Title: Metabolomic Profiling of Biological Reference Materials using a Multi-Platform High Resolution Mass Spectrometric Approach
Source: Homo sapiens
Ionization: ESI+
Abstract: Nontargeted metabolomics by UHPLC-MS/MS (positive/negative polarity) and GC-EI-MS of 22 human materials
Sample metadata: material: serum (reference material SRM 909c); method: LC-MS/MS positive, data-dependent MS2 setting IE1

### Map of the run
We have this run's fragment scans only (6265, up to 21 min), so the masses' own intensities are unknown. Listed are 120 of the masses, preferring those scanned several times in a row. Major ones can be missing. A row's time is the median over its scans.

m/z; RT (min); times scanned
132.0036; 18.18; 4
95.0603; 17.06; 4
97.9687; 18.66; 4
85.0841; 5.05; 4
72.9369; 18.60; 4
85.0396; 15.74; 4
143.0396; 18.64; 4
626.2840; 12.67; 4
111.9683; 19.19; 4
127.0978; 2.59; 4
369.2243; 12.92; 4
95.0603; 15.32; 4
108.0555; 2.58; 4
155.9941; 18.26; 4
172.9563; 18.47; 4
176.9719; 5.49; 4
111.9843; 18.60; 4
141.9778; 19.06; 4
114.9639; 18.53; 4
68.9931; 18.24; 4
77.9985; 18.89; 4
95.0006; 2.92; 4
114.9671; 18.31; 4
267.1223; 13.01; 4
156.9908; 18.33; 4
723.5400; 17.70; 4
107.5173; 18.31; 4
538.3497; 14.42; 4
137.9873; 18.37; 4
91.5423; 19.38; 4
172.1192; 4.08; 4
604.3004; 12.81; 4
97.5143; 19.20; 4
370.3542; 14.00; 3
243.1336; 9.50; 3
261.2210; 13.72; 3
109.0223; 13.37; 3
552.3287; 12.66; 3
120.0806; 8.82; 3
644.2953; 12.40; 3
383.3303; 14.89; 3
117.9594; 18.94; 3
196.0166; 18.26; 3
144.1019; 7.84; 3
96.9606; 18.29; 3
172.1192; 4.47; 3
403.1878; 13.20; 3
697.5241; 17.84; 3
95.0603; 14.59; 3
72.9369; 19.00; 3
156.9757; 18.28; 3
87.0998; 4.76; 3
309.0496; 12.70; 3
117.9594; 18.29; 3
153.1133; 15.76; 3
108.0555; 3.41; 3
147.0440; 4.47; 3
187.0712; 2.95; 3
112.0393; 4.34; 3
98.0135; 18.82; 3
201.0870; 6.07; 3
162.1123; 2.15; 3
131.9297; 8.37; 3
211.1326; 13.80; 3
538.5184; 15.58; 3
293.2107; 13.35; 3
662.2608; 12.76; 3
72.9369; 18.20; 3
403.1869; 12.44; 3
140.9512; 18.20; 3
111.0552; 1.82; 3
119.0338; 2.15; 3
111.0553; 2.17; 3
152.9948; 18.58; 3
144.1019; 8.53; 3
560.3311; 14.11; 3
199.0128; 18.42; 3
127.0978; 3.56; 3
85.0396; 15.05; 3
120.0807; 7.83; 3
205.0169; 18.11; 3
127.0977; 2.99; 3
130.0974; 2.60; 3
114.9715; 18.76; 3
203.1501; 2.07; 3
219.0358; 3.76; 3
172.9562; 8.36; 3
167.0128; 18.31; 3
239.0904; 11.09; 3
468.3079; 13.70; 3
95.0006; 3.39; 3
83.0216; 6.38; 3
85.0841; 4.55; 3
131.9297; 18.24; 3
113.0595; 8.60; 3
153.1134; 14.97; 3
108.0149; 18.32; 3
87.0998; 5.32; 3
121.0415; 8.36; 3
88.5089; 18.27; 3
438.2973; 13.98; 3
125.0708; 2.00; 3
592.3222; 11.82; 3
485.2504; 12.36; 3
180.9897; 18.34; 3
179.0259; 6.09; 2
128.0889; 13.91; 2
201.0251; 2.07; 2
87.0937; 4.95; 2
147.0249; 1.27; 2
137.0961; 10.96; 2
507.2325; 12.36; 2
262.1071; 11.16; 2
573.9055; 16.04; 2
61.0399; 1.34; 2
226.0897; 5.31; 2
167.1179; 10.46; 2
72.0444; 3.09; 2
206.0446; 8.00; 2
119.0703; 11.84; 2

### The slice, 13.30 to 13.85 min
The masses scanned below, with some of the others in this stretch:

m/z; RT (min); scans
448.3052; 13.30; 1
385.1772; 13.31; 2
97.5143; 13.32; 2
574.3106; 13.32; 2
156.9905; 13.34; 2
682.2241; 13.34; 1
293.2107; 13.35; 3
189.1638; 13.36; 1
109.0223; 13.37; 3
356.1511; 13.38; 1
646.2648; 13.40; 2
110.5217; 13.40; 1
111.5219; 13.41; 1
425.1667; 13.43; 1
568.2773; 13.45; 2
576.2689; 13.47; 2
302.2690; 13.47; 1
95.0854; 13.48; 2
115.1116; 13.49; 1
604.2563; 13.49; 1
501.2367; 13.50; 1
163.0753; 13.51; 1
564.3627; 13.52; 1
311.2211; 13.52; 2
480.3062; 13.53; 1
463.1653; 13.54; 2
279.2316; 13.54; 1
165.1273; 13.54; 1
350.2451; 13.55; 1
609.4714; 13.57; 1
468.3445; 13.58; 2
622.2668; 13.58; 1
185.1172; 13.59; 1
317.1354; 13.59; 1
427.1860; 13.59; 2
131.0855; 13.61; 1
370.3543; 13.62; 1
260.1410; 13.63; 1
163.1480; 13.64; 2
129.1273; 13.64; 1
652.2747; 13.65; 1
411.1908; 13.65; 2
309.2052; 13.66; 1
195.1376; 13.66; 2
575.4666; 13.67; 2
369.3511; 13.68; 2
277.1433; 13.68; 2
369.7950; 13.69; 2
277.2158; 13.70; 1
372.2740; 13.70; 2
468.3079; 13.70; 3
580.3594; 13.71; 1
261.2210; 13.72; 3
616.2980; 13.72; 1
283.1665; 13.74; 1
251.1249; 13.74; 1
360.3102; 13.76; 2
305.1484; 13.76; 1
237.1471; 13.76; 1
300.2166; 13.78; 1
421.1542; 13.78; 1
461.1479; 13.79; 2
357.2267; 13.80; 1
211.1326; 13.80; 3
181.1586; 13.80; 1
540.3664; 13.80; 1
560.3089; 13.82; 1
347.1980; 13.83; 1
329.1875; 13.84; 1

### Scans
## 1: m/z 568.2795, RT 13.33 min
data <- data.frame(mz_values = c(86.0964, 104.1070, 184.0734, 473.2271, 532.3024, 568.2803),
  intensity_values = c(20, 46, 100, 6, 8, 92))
Low-mass fragments fit 104.1070 C5H14NO+, 86.0964 C5H12N+.

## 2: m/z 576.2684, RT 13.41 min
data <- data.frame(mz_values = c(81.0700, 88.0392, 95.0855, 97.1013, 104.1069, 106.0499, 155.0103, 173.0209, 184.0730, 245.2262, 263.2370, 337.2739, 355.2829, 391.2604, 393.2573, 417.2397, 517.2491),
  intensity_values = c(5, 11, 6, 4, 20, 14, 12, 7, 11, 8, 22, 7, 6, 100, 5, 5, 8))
Low-mass fragments fit 106.0499 C3H8NO3+, 104.1069 C5H14NO+, 95.0855 C7H11+, 88.0392 C3H6NO2+.

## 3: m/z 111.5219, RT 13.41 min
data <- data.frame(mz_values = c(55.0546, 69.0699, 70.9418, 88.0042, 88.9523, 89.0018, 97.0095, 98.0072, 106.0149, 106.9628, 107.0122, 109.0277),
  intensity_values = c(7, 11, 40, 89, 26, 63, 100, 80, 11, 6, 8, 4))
No confident match or formula.

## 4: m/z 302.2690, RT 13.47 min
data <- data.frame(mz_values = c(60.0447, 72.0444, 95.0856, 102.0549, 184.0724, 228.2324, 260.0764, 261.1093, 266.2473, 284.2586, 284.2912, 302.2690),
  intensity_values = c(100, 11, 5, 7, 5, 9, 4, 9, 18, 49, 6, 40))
C17H36NO3+; most likely C17H35NO3 as [M+H]+. No structure assigned.
Peak formulas, by exact mass:
60.0447: C2H6NO+
72.0444: C3H6NO+
95.0856: C7H11+
102.0549: C4H8NO2+
228.2324: C14H30NO+ (loss of C3H6O2)
266.2473: C17H32NO+ (loss of 2 H2O)
284.2586: C17H34NO2+ (loss of H2O)
302.2690: precursor

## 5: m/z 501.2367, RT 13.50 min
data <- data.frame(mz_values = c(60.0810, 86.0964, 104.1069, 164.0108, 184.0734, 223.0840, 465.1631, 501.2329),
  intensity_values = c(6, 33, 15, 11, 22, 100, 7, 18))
Low-mass fragments fit 104.1069 C5H14NO+, 86.0964 C5H12N+, 60.0810 C3H10N+.

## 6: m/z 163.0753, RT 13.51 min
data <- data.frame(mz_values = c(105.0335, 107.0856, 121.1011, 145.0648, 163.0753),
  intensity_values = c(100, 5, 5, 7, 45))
The ion is C10H11O2+.
Peak formulas, by exact mass:
105.0335: C7H5O+ (loss of C3H6O)
107.0856: C8H11+ (loss of C2O2)
145.0648: C10H9O+ (loss of H2O)
163.0753: precursor

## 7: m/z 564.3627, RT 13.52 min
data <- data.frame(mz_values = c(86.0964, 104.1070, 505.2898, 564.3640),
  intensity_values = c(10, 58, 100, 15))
Tentative composition C26H56NNaO8P+.
Peak formulas, by exact mass:
86.0964: C5H12N+
104.1070: C5H14NO+
505.2898: C23H47NaO8P+ (loss of C3H9N)
564.3640: precursor

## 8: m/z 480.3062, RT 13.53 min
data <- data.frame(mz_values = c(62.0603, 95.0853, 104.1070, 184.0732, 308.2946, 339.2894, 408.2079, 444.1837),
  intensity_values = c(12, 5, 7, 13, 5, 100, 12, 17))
The ion is C23H47NO7P+. Class: Glycerophospholipids.
Peak formulas, by exact mass:
62.0603: C2H8NO+
95.0853: C7H11+
104.1070: C5H14NO+
184.0732: C5H15NO4P+
308.2946: C20H38NO+
339.2894: C21H39O3+

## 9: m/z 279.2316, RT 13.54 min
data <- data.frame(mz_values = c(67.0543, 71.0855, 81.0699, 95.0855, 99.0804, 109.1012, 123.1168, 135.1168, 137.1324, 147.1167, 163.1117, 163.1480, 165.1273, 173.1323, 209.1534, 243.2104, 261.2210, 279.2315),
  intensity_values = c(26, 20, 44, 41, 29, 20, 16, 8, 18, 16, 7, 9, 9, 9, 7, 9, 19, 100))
The ion is C18H31O2+. Class: Fatty Acyls.
Peak formulas, by exact mass:
67.0543: C5H7+
71.0855: C5H11+
81.0699: C6H9+
95.0855: C7H11+
99.0804: C6H11O+
109.1012: C8H13+
123.1168: C9H15+
135.1168: C10H15+
137.1324: C10H17+
147.1167: C11H15+
163.1117: C11H15O+
163.1480: C12H19+
165.1273: C11H17O+
209.1534: C13H21O2+ (loss of C5H10)
243.2104: C18H27+ (loss of 2 H2O)
261.2210: C18H29O+ (loss of H2O)
279.2315: precursor

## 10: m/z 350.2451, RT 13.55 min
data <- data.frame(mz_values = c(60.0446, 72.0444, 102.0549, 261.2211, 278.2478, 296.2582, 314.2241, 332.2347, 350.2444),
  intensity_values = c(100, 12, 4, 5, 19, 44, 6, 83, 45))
Neutral losses: H2O to 332.2347. Low-mass fragments fit 72.0444 C3H6NO+, 60.0446 C2H6NO+.

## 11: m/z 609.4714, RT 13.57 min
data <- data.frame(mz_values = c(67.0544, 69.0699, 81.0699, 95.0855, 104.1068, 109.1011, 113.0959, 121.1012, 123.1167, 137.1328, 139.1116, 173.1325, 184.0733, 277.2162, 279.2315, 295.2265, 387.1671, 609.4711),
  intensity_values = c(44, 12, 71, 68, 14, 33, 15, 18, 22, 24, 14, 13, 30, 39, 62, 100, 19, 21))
Low-mass fragments fit 173.1325 C13H17+, 139.1116 C9H15O+, 137.1328 C10H17+, 123.1167 C9H15+, 121.1012 C9H13+, 113.0959 C7H13O+, 109.1011 C8H13+, 104.1068 C5H14NO+, 95.0855 C7H11+, 81.0699 C6H9+, 69.0699 C5H9+, 67.0544 C5H7+.

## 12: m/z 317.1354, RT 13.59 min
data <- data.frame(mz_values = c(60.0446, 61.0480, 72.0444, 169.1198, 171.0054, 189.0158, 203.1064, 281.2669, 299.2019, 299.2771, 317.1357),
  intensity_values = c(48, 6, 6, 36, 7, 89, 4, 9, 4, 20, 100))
C16H22NaO5+; most likely C16H22O5 as [M+Na]+. No structure assigned. Class: Benzene and substituted derivatives.
Peak formulas, by exact mass:
169.1198: C8H18NaO2+
189.0158: C8H6NaO4+
203.1064: C13H15O2+
317.1357: precursor
Chance of each structure for C16H22O5 [M+Na]+:
Mono(2-ethyl-5-hydroxyhexyl)phthalate, CCC(CCC(C)O)COC(=O)c1ccccc1C(=O)O, p=0.43
2-[2-(2-hydroxyethyl)hexoxycarbonyl]benzoic acid, CCCCC(CCO)COC(=O)c1ccccc1C(=O)O, p=0.05
other, p=0.52

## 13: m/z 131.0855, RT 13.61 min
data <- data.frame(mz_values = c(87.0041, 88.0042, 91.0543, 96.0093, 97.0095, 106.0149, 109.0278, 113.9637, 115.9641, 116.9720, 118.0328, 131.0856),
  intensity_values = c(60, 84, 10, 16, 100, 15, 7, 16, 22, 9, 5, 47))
Tentative composition C10H11+. Some main peaks are unassigned, so the spectrum may be mixed.

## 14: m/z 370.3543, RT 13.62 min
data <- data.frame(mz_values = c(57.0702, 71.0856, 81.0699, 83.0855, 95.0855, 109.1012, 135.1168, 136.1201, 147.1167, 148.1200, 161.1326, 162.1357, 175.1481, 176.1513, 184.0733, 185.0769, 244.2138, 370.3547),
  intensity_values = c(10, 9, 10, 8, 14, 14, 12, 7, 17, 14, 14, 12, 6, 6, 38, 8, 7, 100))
Low-mass fragments fit 161.1326 C12H17+, 147.1167 C11H15+, 135.1168 C10H15+, 109.1012 C8H13+, 95.0855 C7H11+, 83.0855 C6H11+, 81.0699 C6H9+, 71.0856 C5H11+, 57.0702 C4H9+.

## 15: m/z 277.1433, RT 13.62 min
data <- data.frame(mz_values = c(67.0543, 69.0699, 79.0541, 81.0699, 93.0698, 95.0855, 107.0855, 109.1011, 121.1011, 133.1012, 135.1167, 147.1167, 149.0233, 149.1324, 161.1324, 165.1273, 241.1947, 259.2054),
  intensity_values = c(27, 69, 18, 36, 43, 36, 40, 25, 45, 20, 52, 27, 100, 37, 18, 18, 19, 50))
The ion is C16H21O4+.
Peak formulas, by exact mass:
67.0543: C5H7+
69.0699: C5H9+
79.0541: C6H7+
81.0699: C6H9+
93.0698: C7H9+
95.0855: C7H11+
107.0855: C8H11+
109.1011: C8H13+
121.1011: C9H13+
133.1012: C10H13+
135.1167: C10H15+
147.1167: C11H15+
149.0233: C8H5O3+
149.1324: C11H17+
161.1324: C12H17+
165.1273: C11H17O+

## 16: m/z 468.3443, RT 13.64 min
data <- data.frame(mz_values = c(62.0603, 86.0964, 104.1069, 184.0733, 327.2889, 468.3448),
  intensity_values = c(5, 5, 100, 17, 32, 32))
Probably LPC O-15:0, C23H50NO6P, as [M+H]+.
Peak formulas, by exact mass:
62.0603: C2H8NO+
86.0964: C5H12N+
104.1069: C5H14NO+
184.0733: C5H15NO4P+
327.2889: C20H39O3+
468.3448: precursor

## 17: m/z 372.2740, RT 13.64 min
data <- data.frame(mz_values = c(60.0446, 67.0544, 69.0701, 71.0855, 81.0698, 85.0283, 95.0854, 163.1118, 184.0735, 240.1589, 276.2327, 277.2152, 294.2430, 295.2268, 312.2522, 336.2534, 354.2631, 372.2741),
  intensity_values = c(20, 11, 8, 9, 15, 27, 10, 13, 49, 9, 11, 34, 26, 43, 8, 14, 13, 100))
Neutral losses: H2O to 354.2631, 2 H2O to 336.2534, C2H4O2 to 312.2522. Low-mass fragments fit 163.1118 C11H15O+, 95.0854 C7H11+, 85.0283 C4H5O2+, 81.0698 C6H9+, 71.0855 C5H11+, 69.0701 C5H9+, 67.0544 C5H7+, 60.0446 C2H6NO+.

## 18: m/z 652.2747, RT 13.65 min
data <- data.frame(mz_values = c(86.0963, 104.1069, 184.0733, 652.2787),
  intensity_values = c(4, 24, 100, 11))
Low-mass fragments fit 104.1069 C5H14NO+. Candidate ion formulas, none certain: C35H42NO11+, score 0.31.

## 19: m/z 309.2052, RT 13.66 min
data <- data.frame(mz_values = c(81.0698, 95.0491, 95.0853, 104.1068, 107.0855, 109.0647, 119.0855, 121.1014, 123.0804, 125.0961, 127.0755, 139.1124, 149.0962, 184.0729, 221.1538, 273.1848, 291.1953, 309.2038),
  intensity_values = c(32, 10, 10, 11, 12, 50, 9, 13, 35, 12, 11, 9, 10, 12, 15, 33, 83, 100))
Neutral losses: H2O to 291.1953, 2 H2O to 273.1848. Low-mass fragments fit 149.0962 C10H13O+, 127.0755 C7H11O2+, 125.0961 C8H13O+, 123.0804 C8H11O+, 121.1014 C9H13+, 119.0855 C9H11+, 109.0647 C7H9O+, 107.0855 C8H11+, 104.1068 C5H14NO+, 95.0853 C7H11+, 95.0491 C6H7O+, 81.0698 C6H9+.

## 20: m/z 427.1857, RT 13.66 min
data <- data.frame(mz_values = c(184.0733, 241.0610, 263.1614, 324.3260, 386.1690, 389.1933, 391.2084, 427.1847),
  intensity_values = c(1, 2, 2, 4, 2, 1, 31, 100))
C20H33ClNaO6+; most likely C20H33ClO6 as [M+Na]+. No structure assigned.
Peak formulas, by exact mass:
241.0610: C10H15ClNaO3+
263.1614: C14H24NaO3+
391.2084: C20H32NaO6+ (loss of HCl)
427.1847: precursor

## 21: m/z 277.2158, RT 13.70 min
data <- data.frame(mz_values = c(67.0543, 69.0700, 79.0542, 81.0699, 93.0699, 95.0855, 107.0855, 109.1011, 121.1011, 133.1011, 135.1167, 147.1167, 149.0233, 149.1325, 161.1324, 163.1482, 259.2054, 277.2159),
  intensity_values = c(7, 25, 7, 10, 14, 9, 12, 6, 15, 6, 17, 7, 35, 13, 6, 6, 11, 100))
The ion is C18H29O2+. Class: Fatty Acyls.
Peak formulas, by exact mass:
67.0543: C5H7+
69.0700: C5H9+
79.0542: C6H7+
81.0699: C6H9+
93.0699: C7H9+
95.0855: C7H11+
107.0855: C8H11+
109.1011: C8H13+
121.1011: C9H13+
133.1011: C10H13+
135.1167: C10H15+
147.1167: C11H15+
149.1325: C11H17+
161.1324: C12H17+
163.1482: C12H19+
259.2054: C18H27O+ (loss of H2O)
277.2159: precursor

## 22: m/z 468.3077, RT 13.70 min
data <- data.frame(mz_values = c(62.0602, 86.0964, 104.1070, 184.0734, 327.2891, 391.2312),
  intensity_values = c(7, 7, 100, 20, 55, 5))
The ion is C22H47NO7P+.
Peak formulas, by exact mass:
62.0602: C2H8NO+
86.0964: C5H12N+
104.1070: C5H14NO+
184.0734: C5H15NO4P+
327.2891: C20H39O3+

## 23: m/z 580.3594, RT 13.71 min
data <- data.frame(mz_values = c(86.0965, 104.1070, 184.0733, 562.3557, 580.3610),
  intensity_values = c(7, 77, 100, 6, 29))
C28H55NO9P+; most likely C28H54NO9P as [M+H]+. No structure assigned. Class: Glycerophospholipids.
Peak formulas, by exact mass:
86.0965: C5H12N+
104.1070: C5H14NO+
184.0733: C5H15NO4P+
580.3610: precursor

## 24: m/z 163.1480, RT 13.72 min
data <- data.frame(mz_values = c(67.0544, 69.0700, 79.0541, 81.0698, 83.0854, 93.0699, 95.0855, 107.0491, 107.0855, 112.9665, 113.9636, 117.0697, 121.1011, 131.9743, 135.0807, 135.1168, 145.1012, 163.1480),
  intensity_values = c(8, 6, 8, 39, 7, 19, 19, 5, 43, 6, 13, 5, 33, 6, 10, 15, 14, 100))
The ion is C12H19+.
Peak formulas, by exact mass:
67.0544: C5H7+ (loss of C7H12)
69.0700: C5H9+ (loss of C7H10)
79.0541: C6H7+ (loss of C6H12)
81.0698: C6H9+ (loss of C6H10)
83.0854: C6H11+ (loss of C6H8)
93.0699: C7H9+ (loss of C5H10)
95.0855: C7H11+ (loss of C5H8)
107.0855: C8H11+ (loss of C4H8)
121.1011: C9H13+ (loss of C3H6)
135.1168: C10H15+ (loss of C2H4)
163.1480: precursor

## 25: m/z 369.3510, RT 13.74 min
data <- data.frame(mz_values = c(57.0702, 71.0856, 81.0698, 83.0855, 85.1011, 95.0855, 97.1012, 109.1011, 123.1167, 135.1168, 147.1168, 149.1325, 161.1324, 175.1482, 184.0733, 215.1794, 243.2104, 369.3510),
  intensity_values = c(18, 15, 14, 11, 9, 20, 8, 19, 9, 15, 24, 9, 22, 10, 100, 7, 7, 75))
Low-mass fragments fit 161.1324 C12H17+, 149.1325 C11H17+, 147.1168 C11H15+, 135.1168 C10H15+, 123.1167 C9H15+, 109.1011 C8H13+, 97.1012 C7H13+, 95.0855 C7H11+, 85.1011 C6H13+, 83.0855 C6H11+, 81.0698 C6H9+, 71.0856 C5H11+, 57.0702 C4H9+.

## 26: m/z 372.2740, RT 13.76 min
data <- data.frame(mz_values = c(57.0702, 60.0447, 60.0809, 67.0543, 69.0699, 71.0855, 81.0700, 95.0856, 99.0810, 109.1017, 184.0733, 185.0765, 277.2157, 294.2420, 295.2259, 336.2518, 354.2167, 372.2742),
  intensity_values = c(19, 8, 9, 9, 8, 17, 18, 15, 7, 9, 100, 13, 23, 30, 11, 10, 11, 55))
Low-mass fragments fit 109.1017 C8H13+, 99.0810 C6H11O+, 95.0856 C7H11+, 81.0700 C6H9+, 71.0855 C5H11+, 69.0699 C5H9+, 67.0543 C5H7+, 60.0809 C3H10N+, 60.0447 C2H6NO+, 57.0702 C4H9+.

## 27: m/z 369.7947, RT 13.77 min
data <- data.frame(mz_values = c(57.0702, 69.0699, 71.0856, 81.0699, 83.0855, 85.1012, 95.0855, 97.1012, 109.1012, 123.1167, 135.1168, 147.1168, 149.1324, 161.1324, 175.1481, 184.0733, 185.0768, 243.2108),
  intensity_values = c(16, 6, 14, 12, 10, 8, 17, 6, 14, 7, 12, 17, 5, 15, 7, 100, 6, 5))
Low-mass fragments fit 161.1324 C12H17+, 149.1324 C11H17+, 147.1168 C11H15+, 135.1168 C10H15+, 123.1167 C9H15+, 109.1012 C8H13+, 97.1012 C7H13+, 95.0855 C7H11+, 85.1012 C6H13+, 83.0855 C6H11+, 81.0699 C6H9+, 71.0856 C5H11+, 69.0699 C5H9+, 57.0702 C4H9+.

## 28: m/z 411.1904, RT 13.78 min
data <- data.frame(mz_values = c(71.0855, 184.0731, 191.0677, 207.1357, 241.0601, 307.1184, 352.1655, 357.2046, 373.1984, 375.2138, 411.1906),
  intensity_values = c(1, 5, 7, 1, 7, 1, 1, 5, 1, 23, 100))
Tentative composition C21H33KNaO4+. This ion alone may not settle the call.

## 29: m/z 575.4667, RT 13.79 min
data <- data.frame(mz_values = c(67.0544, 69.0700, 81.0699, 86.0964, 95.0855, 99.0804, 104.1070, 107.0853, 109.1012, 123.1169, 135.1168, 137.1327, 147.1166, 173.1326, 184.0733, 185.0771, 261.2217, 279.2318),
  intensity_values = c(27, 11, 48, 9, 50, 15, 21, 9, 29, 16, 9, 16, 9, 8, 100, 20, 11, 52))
Low-mass fragments fit 173.1326 C13H17+, 147.1166 C11H15+, 137.1327 C10H17+, 135.1168 C10H15+, 123.1169 C9H15+, 109.1012 C8H13+, 107.0853 C8H11+, 104.1070 C5H14NO+, 99.0804 C6H11O+, 95.0855 C7H11+, 86.0964 C5H12N+, 81.0699 C6H9+, 69.0700 C5H9+, 67.0544 C5H7+.

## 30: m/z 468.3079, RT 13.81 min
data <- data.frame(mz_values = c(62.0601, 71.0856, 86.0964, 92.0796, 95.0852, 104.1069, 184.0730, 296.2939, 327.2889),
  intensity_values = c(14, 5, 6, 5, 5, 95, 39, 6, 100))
The ion is C22H47NO7P+. Class: Glycerophospholipids.
Peak formulas, by exact mass:
62.0601: C2H8NO+
71.0856: C5H11+
86.0964: C5H12N+
95.0852: C7H11+
104.1069: C5H14NO+
184.0730: C5H15NO4P+
296.2939: C19H38NO+
327.2889: C20H39O3+

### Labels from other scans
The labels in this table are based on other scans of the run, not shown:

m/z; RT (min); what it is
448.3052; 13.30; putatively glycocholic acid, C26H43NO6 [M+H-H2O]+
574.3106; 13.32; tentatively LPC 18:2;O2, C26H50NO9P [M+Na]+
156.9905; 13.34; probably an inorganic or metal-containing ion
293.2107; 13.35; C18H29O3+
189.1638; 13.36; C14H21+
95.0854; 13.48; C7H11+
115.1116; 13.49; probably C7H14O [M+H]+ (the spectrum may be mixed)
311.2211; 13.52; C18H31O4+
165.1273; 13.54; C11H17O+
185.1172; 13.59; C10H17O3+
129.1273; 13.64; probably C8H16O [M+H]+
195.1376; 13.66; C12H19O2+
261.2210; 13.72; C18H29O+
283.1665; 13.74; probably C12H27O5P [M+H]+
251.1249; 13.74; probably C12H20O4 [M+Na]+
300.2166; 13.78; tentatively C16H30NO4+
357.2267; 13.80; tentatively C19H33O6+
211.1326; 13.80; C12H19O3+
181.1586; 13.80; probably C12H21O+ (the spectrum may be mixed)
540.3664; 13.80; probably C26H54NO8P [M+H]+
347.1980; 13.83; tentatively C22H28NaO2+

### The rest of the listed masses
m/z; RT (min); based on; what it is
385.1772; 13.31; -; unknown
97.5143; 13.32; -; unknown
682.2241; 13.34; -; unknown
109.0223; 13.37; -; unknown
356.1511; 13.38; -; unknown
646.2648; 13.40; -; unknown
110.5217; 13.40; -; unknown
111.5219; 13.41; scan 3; unknown
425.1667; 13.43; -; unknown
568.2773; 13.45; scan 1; unknown
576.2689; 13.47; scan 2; unknown
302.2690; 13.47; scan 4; probably C17H35NO3 [M+H]+
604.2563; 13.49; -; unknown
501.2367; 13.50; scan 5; unknown
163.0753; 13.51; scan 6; C10H11O2+
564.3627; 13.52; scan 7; tentatively C26H56NNaO8P+
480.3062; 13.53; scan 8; C23H47NO7P+
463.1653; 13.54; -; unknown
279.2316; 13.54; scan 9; C18H31O2+
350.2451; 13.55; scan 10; unknown
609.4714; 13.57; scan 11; unknown
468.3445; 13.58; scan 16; likely LPC O-15:0, C23H50NO6P [M+H]+
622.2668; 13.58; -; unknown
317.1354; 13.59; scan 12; probably C16H22O5 [M+Na]+
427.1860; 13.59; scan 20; probably C20H33ClO6 [M+Na]+
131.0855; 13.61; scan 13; tentatively C10H11+ (the spectrum may be mixed)
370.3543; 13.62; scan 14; unknown
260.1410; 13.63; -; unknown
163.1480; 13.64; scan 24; C12H19+
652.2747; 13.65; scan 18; unknown
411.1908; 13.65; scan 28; tentatively C21H33KNaO4+
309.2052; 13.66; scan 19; unknown
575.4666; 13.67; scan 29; unknown
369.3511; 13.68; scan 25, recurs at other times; unknown (perhaps background, or a peak's tail)
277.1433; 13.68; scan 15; C16H21O4+
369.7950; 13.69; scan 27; unknown
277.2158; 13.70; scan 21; C18H29O2+
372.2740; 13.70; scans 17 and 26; unknown
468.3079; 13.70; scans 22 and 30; C22H47NO7P+
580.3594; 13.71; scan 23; probably C28H54NO9P [M+H]+
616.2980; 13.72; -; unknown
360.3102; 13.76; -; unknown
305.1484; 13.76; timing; probably [M+Na]+ of the molecule that gives 283.1665 (C12H27O5P)
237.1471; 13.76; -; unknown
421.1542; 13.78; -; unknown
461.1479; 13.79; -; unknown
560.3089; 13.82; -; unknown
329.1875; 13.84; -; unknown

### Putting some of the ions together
- At 13.74 min, 2 masses probably come from one molecule, C12H27O5P: 283.1665 [M+H]+ and 305.1484 [M+Na]+.